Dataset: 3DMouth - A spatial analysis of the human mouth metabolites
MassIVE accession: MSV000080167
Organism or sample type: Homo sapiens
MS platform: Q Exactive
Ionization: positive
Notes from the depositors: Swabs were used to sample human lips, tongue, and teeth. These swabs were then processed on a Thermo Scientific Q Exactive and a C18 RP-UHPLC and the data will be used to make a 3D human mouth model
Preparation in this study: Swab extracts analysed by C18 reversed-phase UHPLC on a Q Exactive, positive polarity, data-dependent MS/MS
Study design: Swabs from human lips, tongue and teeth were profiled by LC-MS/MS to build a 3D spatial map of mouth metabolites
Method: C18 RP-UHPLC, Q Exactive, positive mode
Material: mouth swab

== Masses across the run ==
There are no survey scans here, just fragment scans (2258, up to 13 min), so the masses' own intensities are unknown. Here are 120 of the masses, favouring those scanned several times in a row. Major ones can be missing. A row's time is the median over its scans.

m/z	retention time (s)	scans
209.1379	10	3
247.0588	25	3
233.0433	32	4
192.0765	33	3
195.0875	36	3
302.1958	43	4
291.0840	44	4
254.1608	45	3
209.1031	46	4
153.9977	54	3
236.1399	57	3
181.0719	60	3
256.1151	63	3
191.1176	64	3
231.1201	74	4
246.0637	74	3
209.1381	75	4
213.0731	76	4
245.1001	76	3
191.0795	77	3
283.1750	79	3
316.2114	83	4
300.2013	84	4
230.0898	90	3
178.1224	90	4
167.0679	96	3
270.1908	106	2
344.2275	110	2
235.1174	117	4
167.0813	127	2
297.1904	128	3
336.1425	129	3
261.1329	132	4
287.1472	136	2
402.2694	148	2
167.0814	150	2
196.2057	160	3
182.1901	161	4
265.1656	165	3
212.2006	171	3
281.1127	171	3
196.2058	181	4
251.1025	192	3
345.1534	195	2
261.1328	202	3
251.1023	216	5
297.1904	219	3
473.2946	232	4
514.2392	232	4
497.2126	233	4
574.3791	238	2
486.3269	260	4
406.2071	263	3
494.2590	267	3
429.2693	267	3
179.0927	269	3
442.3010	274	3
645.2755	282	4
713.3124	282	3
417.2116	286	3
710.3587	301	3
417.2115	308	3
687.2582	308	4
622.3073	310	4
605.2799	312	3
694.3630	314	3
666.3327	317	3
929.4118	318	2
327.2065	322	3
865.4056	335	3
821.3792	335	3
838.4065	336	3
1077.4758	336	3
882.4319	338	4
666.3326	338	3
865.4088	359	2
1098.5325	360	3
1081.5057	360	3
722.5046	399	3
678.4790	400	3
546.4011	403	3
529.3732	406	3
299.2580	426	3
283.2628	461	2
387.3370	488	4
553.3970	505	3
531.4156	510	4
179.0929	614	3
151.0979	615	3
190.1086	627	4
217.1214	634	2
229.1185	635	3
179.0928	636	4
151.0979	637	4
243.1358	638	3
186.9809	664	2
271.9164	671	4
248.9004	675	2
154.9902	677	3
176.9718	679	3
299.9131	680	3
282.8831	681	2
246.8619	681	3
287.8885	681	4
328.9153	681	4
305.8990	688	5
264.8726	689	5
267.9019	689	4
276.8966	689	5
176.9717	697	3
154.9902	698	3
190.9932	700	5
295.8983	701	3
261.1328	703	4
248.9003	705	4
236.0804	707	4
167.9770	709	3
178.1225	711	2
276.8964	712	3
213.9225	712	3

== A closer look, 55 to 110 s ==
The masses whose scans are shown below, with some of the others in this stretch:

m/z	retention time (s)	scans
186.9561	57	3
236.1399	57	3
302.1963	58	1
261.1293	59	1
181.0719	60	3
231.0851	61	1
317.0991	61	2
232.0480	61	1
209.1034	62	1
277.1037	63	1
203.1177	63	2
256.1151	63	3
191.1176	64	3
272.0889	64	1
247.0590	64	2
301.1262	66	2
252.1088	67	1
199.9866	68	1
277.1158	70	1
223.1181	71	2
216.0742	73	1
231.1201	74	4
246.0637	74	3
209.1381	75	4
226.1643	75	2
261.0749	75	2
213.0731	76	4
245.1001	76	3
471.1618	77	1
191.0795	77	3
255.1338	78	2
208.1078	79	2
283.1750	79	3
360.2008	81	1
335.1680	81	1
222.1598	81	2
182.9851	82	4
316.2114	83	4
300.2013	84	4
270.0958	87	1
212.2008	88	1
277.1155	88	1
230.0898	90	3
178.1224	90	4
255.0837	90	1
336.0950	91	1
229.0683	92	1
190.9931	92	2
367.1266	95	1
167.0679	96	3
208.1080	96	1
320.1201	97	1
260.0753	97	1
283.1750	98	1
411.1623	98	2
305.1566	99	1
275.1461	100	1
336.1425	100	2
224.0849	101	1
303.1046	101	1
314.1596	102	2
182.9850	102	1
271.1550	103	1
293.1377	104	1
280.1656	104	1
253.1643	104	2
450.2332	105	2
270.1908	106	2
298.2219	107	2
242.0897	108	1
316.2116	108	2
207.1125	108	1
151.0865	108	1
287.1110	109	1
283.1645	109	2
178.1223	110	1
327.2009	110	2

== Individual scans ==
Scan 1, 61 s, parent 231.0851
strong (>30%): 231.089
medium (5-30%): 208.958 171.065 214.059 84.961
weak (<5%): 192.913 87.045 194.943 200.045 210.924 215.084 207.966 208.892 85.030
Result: Precursor loses NH3 to 214.059, C2H4O2 to 171.065.

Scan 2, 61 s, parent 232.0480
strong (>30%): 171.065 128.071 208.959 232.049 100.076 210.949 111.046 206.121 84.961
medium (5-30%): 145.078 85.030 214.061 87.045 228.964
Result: Tentative composition C9H11KN3O2+. This ion alone may not settle the call.

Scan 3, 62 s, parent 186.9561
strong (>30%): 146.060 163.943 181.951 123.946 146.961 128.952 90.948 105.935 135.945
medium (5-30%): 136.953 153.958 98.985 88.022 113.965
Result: Reads as inorganic or metal-containing ion.

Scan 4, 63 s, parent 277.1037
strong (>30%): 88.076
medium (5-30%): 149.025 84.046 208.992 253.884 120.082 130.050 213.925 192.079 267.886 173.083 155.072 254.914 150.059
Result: Low-mass fragments fit 130.050 C5H8NO3+, 88.076 C4H10NO+.

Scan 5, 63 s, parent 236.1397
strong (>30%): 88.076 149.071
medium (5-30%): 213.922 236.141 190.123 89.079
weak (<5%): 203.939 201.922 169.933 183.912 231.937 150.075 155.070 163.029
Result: Peaks explained: 149.071 C8H9N2O+, 88.076 C4H10NO+. Likely formula C12H17N3O2 ([M+H]+, ion C12H18N3O2+).
Candidates for C12H17N3O2 [M+H]+, with the chance of each:
N-(3-amino-4-methylphenyl)morpholine-4-carboxamide, Cc1ccc(NC(=O)N2CCOCC2)cc1N 0.23
N-(5-amino-2-methylphenyl)morpholine-4-carboxamide, Cc1ccc(N)cc1NC(=O)N1CCOCC1 0.05
none of these 0.72

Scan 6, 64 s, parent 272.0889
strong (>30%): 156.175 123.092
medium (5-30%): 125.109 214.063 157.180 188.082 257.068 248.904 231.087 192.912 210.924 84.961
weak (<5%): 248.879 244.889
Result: Low-mass fragments fit 123.092 C7H11N2+.

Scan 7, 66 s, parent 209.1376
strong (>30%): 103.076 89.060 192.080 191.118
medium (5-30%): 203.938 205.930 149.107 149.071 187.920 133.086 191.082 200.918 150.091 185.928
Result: Fragment formulas: 103.076 C5H11O2+, 89.060 C4H9O2+. [M+H]+ of C9H20O5, probably COCCOCCOCCOCCO. Much of the strong signal is not assigned to this ion.

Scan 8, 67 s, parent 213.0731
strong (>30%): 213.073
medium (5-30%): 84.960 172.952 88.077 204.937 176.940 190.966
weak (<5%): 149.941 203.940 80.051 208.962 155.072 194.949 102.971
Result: Tentative composition C8H14NaO5+. A better scan would help confirm this.

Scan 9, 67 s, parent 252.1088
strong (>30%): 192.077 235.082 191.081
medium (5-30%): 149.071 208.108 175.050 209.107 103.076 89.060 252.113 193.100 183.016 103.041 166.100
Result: Fragments: 235.082 C10H11N4O3+, 192.077 C9H10N3O2+, 175.050 C9H7N2O2+, 149.071 C8H9N2O+. Likely formula C10H13N5O3 ([M+H]+, ion C10H14N5O3+).

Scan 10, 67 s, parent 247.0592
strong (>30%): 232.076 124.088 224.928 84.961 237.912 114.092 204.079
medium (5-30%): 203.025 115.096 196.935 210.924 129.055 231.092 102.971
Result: Low-mass fragments fit 129.055 C6H9O3+, 114.092 C6H12NO+.

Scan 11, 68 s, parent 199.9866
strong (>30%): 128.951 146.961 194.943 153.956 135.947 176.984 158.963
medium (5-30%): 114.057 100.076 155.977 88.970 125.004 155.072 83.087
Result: Reads as inorganic or metal-containing ion.

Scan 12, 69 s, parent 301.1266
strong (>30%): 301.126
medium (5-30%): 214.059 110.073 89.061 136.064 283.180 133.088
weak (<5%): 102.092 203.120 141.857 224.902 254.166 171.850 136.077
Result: Likely formula C13H18N4O3 ([M+Na]+, ion C13H18N4NaO3+). This ion alone may not settle the call.

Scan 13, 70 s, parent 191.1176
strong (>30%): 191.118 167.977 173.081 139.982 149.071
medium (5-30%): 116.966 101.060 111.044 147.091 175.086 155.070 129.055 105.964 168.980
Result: Tentative composition C11H15N2O+. A better scan would help confirm this. Much of the strong signal is not assigned to this ion.

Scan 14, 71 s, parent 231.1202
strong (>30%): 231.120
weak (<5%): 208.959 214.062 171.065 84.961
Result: Elutes with scan 7, and together they fit one molecule, C9H20O5, as [M+H]+ there and [M+Na]+ here. That would make the ion C9H20NaO5+.

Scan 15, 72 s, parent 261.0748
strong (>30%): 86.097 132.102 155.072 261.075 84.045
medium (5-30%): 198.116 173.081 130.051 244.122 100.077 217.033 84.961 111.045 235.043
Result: Low-mass fragments fit 111.045 C6H7O2+, 86.097 C5H12N+, 84.045 C4H6NO+. Possible markers: 86.097 (leucine or isoleucine immonium), 84.045 (glutamate or glutamine fragment).

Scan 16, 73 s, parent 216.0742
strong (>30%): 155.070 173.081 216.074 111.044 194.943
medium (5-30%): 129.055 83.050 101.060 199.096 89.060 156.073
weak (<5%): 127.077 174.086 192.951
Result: Ion formula C9H11N3NaO2+; adduct and structure open. This ion alone may not settle the call.

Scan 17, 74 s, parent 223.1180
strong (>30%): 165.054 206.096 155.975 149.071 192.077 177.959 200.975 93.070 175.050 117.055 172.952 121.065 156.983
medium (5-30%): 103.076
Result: Ion formula C9H19O6+; adduct and structure open. A better scan would help confirm this. Much of the strong signal is not assigned to this ion.

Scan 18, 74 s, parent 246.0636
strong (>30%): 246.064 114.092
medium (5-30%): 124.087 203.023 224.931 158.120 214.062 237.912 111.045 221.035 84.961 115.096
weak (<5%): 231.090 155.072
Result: Ion formula C10H13KN3O2+; adduct and structure open. This ion alone may not settle the call.

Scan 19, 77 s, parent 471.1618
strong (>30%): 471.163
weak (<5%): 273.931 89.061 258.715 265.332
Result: Tentative composition C20H32KO10+. This ion alone may not settle the call.

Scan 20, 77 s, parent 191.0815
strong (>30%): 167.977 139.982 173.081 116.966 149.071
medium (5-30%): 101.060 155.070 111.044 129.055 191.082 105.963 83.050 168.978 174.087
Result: Precursor loses C2H2O to 149.071. Low-mass fragments fit 83.050 C5H7O+.

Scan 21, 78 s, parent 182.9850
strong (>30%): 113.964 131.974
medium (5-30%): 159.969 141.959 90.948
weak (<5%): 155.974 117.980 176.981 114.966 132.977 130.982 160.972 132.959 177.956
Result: Reads as inorganic or metal-containing ion.

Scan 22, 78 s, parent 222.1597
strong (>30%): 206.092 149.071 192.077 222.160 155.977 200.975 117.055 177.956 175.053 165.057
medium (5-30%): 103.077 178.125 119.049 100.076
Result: Fragments: 149.071 C8H9N2O+, 119.049 C8H7O+, 100.076 C5H10NO+. Likely formula C12H19N3O ([M+H]+, ion C12H20N3O+). Much of the strong signal is not assigned to this ion.

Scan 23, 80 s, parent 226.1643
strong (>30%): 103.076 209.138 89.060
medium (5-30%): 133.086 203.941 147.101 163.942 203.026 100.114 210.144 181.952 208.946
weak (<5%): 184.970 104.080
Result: This mass peaks at the same time as that of scan 7, and the two masses fit one molecule, C9H20O5, as [M+H]+ there and [M+NH4]+ here. [M+NH4]+ of C9H20O5, probably COCCOCCOCCOCCO. Likely class: Organooxygen compounds.
Candidates for C9H20O5 [M+NH4]+, with the chance of each:
COCCOCCOCCOCCO 0.81
none of these 0.19

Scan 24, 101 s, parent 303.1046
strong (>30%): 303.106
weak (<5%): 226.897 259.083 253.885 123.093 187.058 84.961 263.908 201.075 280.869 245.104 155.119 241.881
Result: Tentative composition C11H20NaO8+. A better scan would help confirm this.

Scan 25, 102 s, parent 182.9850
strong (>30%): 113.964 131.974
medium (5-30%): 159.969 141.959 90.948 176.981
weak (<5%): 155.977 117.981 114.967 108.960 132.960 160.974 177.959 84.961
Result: Reads as inorganic or metal-containing ion.

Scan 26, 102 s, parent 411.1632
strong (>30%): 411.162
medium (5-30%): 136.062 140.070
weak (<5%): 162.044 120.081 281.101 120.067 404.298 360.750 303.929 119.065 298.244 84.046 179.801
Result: Assigned ions: 136.062 C5H6N5+, 120.081 C8H10N+, 120.067 C4H10NO3+. Likely formula C16H22N6O7 ([M+H]+, ion C16H23N6O7+).
Candidates for C16H22N6O7 [M+H]+, with the chance of each:
CCC1OC(n2cnc3c(NC(=O)NC(C(=O)O)C(C)O)ncnc32)C(O)C1O (in silico) 0.13
none of these 0.87

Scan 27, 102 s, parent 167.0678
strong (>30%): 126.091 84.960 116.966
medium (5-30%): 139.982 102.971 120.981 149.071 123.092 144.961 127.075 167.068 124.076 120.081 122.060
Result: Unassigned.

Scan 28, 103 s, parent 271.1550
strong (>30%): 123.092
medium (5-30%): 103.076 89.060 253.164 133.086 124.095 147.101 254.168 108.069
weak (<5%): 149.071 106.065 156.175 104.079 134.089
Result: Assigned ions: 149.071 C8H9N2O+, 123.092 C7H11N2+, 106.065 C7H8N+. Likely formula C15H18N4O ([M+H]+, ion C15H19N4O+).
Candidates for C15H18N4O [M+H]+, with the chance of each:
1,3-bis(5-amino-2-methylphenyl)urea, Cc1ccc(N)cc1NC(=O)Nc1cc(N)ccc1C 0.34
1,3-bis(3-amino-4-methylphenyl)urea, Cc1ccc(NC(=O)Nc2ccc(C)c(N)c2)cc1N 0.12
1,3-bis(3-amino-2-methylphenyl)urea, Cc1c(N)cccc1NC(=O)Nc1cccc(N)c1C 0.05
none of these 0.49

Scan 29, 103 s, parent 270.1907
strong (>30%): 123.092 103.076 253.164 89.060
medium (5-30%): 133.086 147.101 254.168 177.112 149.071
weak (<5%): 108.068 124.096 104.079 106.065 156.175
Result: Fragments: 253.164 C11H25O6+, 103.076 C5H11O2+, 89.060 C4H9O2+. Ion formula C11H28NO6+; adduct and structure open. Likely class: Organooxygen compounds.

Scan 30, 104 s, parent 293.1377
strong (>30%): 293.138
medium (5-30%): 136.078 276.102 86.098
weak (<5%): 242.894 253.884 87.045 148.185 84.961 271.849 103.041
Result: Elutes with scan 28, and the two masses fit one molecule, C15H18N4O, as [M+H]+ there and [M+Na]+ here. The ion is then C15H18N4NaO+.

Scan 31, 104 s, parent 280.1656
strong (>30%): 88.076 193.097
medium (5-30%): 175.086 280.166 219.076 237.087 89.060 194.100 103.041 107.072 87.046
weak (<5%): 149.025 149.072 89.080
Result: Fragment formulas: 193.097 C10H13N2O2+, 88.076 C4H10NO+. Tentative composition C14H22N3O3+.

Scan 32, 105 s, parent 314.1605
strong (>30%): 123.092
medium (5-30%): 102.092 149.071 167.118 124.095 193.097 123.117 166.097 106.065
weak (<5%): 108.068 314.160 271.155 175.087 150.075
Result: Ranked ion formulas (unconfirmed): C16H20N5O2+, score 0.81. If right, neutral C16H19N5O2, [M+H]+. If C16H20N5O2+: assigned ions: 123.092 C7H11N2+, 102.092 C5H12NO+.

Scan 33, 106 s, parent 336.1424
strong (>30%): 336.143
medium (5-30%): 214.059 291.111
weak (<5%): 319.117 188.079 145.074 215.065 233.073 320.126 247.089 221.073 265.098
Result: Tentative composition C16H19N5NaO2+. A better scan would help confirm this.

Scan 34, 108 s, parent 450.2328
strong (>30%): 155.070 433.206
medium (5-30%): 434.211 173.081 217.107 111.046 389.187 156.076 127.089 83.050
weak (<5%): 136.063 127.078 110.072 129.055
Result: Assigned ions: 433.206 C20H33O10+, 217.107 C10H17O5+, 173.081 C8H13O4+, 83.050 C5H7O+. [M+NH4]+ of C20H32O10, probably 1,4,7,14,17,20-hexaoxacyclohexacosane-8,13,21,26-tetrone, O=C1CCCCC(=O)OCCOCCOC(=O)CCCCC(=O)OCCOCCO1. Likely class: Carboxylic acids and derivatives.
Candidates for C20H32O10 [M+NH4]+, with the chance of each:
1,4,7,14,17,20-hexaoxacyclohexacosane-8,13,21,26-tetrone, O=C1CCCCC(=O)OCCOCCOC(=O)CCCCC(=O)OCCOCCO1 0.73
none of these 0.27

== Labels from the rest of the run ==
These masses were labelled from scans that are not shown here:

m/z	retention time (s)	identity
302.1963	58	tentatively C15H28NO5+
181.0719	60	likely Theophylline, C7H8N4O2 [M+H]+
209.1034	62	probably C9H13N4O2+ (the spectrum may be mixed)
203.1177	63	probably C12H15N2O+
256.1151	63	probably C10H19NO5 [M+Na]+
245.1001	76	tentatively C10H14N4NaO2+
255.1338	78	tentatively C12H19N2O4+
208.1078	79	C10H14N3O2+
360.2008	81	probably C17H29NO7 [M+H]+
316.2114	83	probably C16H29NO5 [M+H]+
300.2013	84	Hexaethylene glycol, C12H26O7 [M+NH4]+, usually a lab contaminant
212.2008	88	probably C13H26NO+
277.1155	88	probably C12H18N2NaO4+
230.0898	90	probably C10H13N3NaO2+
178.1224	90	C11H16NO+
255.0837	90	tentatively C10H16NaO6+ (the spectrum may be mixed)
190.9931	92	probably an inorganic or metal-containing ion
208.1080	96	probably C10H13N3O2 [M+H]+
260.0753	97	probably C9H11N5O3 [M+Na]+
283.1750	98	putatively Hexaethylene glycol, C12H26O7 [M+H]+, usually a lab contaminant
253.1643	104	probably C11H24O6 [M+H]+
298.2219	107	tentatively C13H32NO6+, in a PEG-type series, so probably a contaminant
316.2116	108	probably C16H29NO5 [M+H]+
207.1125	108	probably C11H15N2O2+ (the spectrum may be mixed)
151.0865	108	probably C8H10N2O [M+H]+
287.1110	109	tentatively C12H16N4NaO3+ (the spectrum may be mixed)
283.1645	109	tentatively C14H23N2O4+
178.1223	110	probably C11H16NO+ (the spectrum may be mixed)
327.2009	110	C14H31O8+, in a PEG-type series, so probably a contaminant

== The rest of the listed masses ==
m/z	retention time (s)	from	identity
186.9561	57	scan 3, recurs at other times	probably an inorganic or metal-containing ion (perhaps background, or a peak's tail)
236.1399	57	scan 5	probably C12H17N3O2 [M+H]+
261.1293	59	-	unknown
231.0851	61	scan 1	unknown
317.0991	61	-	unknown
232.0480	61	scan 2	tentatively C9H11KN3O2+
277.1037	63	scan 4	unknown
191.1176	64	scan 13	tentatively C11H15N2O+ (the spectrum may be mixed)
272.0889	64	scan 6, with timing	probably [M+K]+ of the molecule that gives 256.1151 (C10H19NO5)
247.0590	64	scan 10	unknown
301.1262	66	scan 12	probably C13H18N4O3 [M+Na]+
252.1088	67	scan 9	probably C10H13N5O3 [M+H]+
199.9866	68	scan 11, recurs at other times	probably an inorganic or metal-containing ion (perhaps background, or a peak's tail)
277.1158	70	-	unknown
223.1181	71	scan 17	probably C9H19O6+ (the spectrum may be mixed)
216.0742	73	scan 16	probably C9H11N3NaO2+
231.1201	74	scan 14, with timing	probably [M+Na]+ of the molecule that gives 209.1381 (likely COCCOCCOCCOCCO), usually a lab contaminant
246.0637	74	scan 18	probably C10H13KN3O2+
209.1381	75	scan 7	likely COCCOCCOCCOCCO, C9H20O5 [M+H]+ (the spectrum may be mixed), usually a lab contaminant
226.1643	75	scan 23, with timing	probably [M+NH4]+ of the molecule that gives 209.1381 (likely COCCOCCOCCOCCO), usually a lab contaminant
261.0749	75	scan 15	unknown
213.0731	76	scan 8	tentatively C8H14NaO5+
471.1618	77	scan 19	tentatively C20H32KO10+
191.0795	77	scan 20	unknown
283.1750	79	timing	probably [M+H]+ of the molecule that gives 300.2013 (Hexaethylene glycol), usually a lab contaminant
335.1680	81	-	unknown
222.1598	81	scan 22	probably C12H19N3O [M+H]+ (the spectrum may be mixed)
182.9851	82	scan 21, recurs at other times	probably an inorganic or metal-containing ion (perhaps background, or a peak's tail)
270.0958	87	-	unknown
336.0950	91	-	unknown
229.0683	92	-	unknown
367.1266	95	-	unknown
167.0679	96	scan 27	unknown
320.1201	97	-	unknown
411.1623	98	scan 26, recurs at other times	probably C16H22N6O7 [M+H]+ (perhaps background, or a peak's tail)
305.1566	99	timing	probably [M+Na]+ of the molecule that gives 283.1750 (putatively Hexaethylene glycol), usually a lab contaminant
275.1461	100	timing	probably [M+Na]+ of the molecule that gives 253.1643 (C11H24O6)
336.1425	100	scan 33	tentatively C16H19N5NaO2+
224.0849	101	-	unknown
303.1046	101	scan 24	tentatively C11H20NaO8+
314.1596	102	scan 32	unknown
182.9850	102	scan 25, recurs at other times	probably an inorganic or metal-containing ion (perhaps background, or a peak's tail)
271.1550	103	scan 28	probably C15H18N4O [M+H]+
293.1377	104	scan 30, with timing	probably [M+Na]+ of the molecule that gives 271.1550 (C15H18N4O)
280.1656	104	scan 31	tentatively C14H22N3O3+
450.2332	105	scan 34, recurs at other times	likely 1,4,7,14,17,20-hexaoxacyclohexacosane-8,13,21,26-tetrone, C20H32O10 [M+NH4]+, usually a lab contaminant (perhaps background, or a peak's tail)
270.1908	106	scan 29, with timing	probably [M+NH4]+ of the molecule that gives 253.1643 (C11H24O6)
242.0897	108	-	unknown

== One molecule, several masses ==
- At 63 s, 2 masses probably come from one molecule, C10H19NO5: 256.1151 [M+Na]+ and 272.0889 [M+K]+.
- At 75 s, 3 masses probably come from one molecule, likely COCCOCCOCCOCCO (C9H20O5), usually a lab contaminant: 209.1381 [M+H]+, 231.1201 [M+Na]+ and 226.1643 [M+NH4]+.
- At 84 s, 2 masses probably come from one molecule, Hexaethylene glycol (C12H26O7), usually a lab contaminant: 300.2013 [M+NH4]+ and 283.1750 [M+H]+.
- At 98 s, 2 masses probably come from one molecule, putatively Hexaethylene glycol (C12H26O7), usually a lab contaminant: 283.1750 [M+H]+ and 305.1566 [M+Na]+.
- At 103 s, 2 masses probably come from one molecule, C15H18N4O: 271.1550 [M+H]+ and 293.1377 [M+Na]+.
- At 104 s, 3 masses probably come from one molecule, C11H24O6: 253.1643 [M+H]+, 275.1461 [M+Na]+ and 270.1908 [M+NH4]+.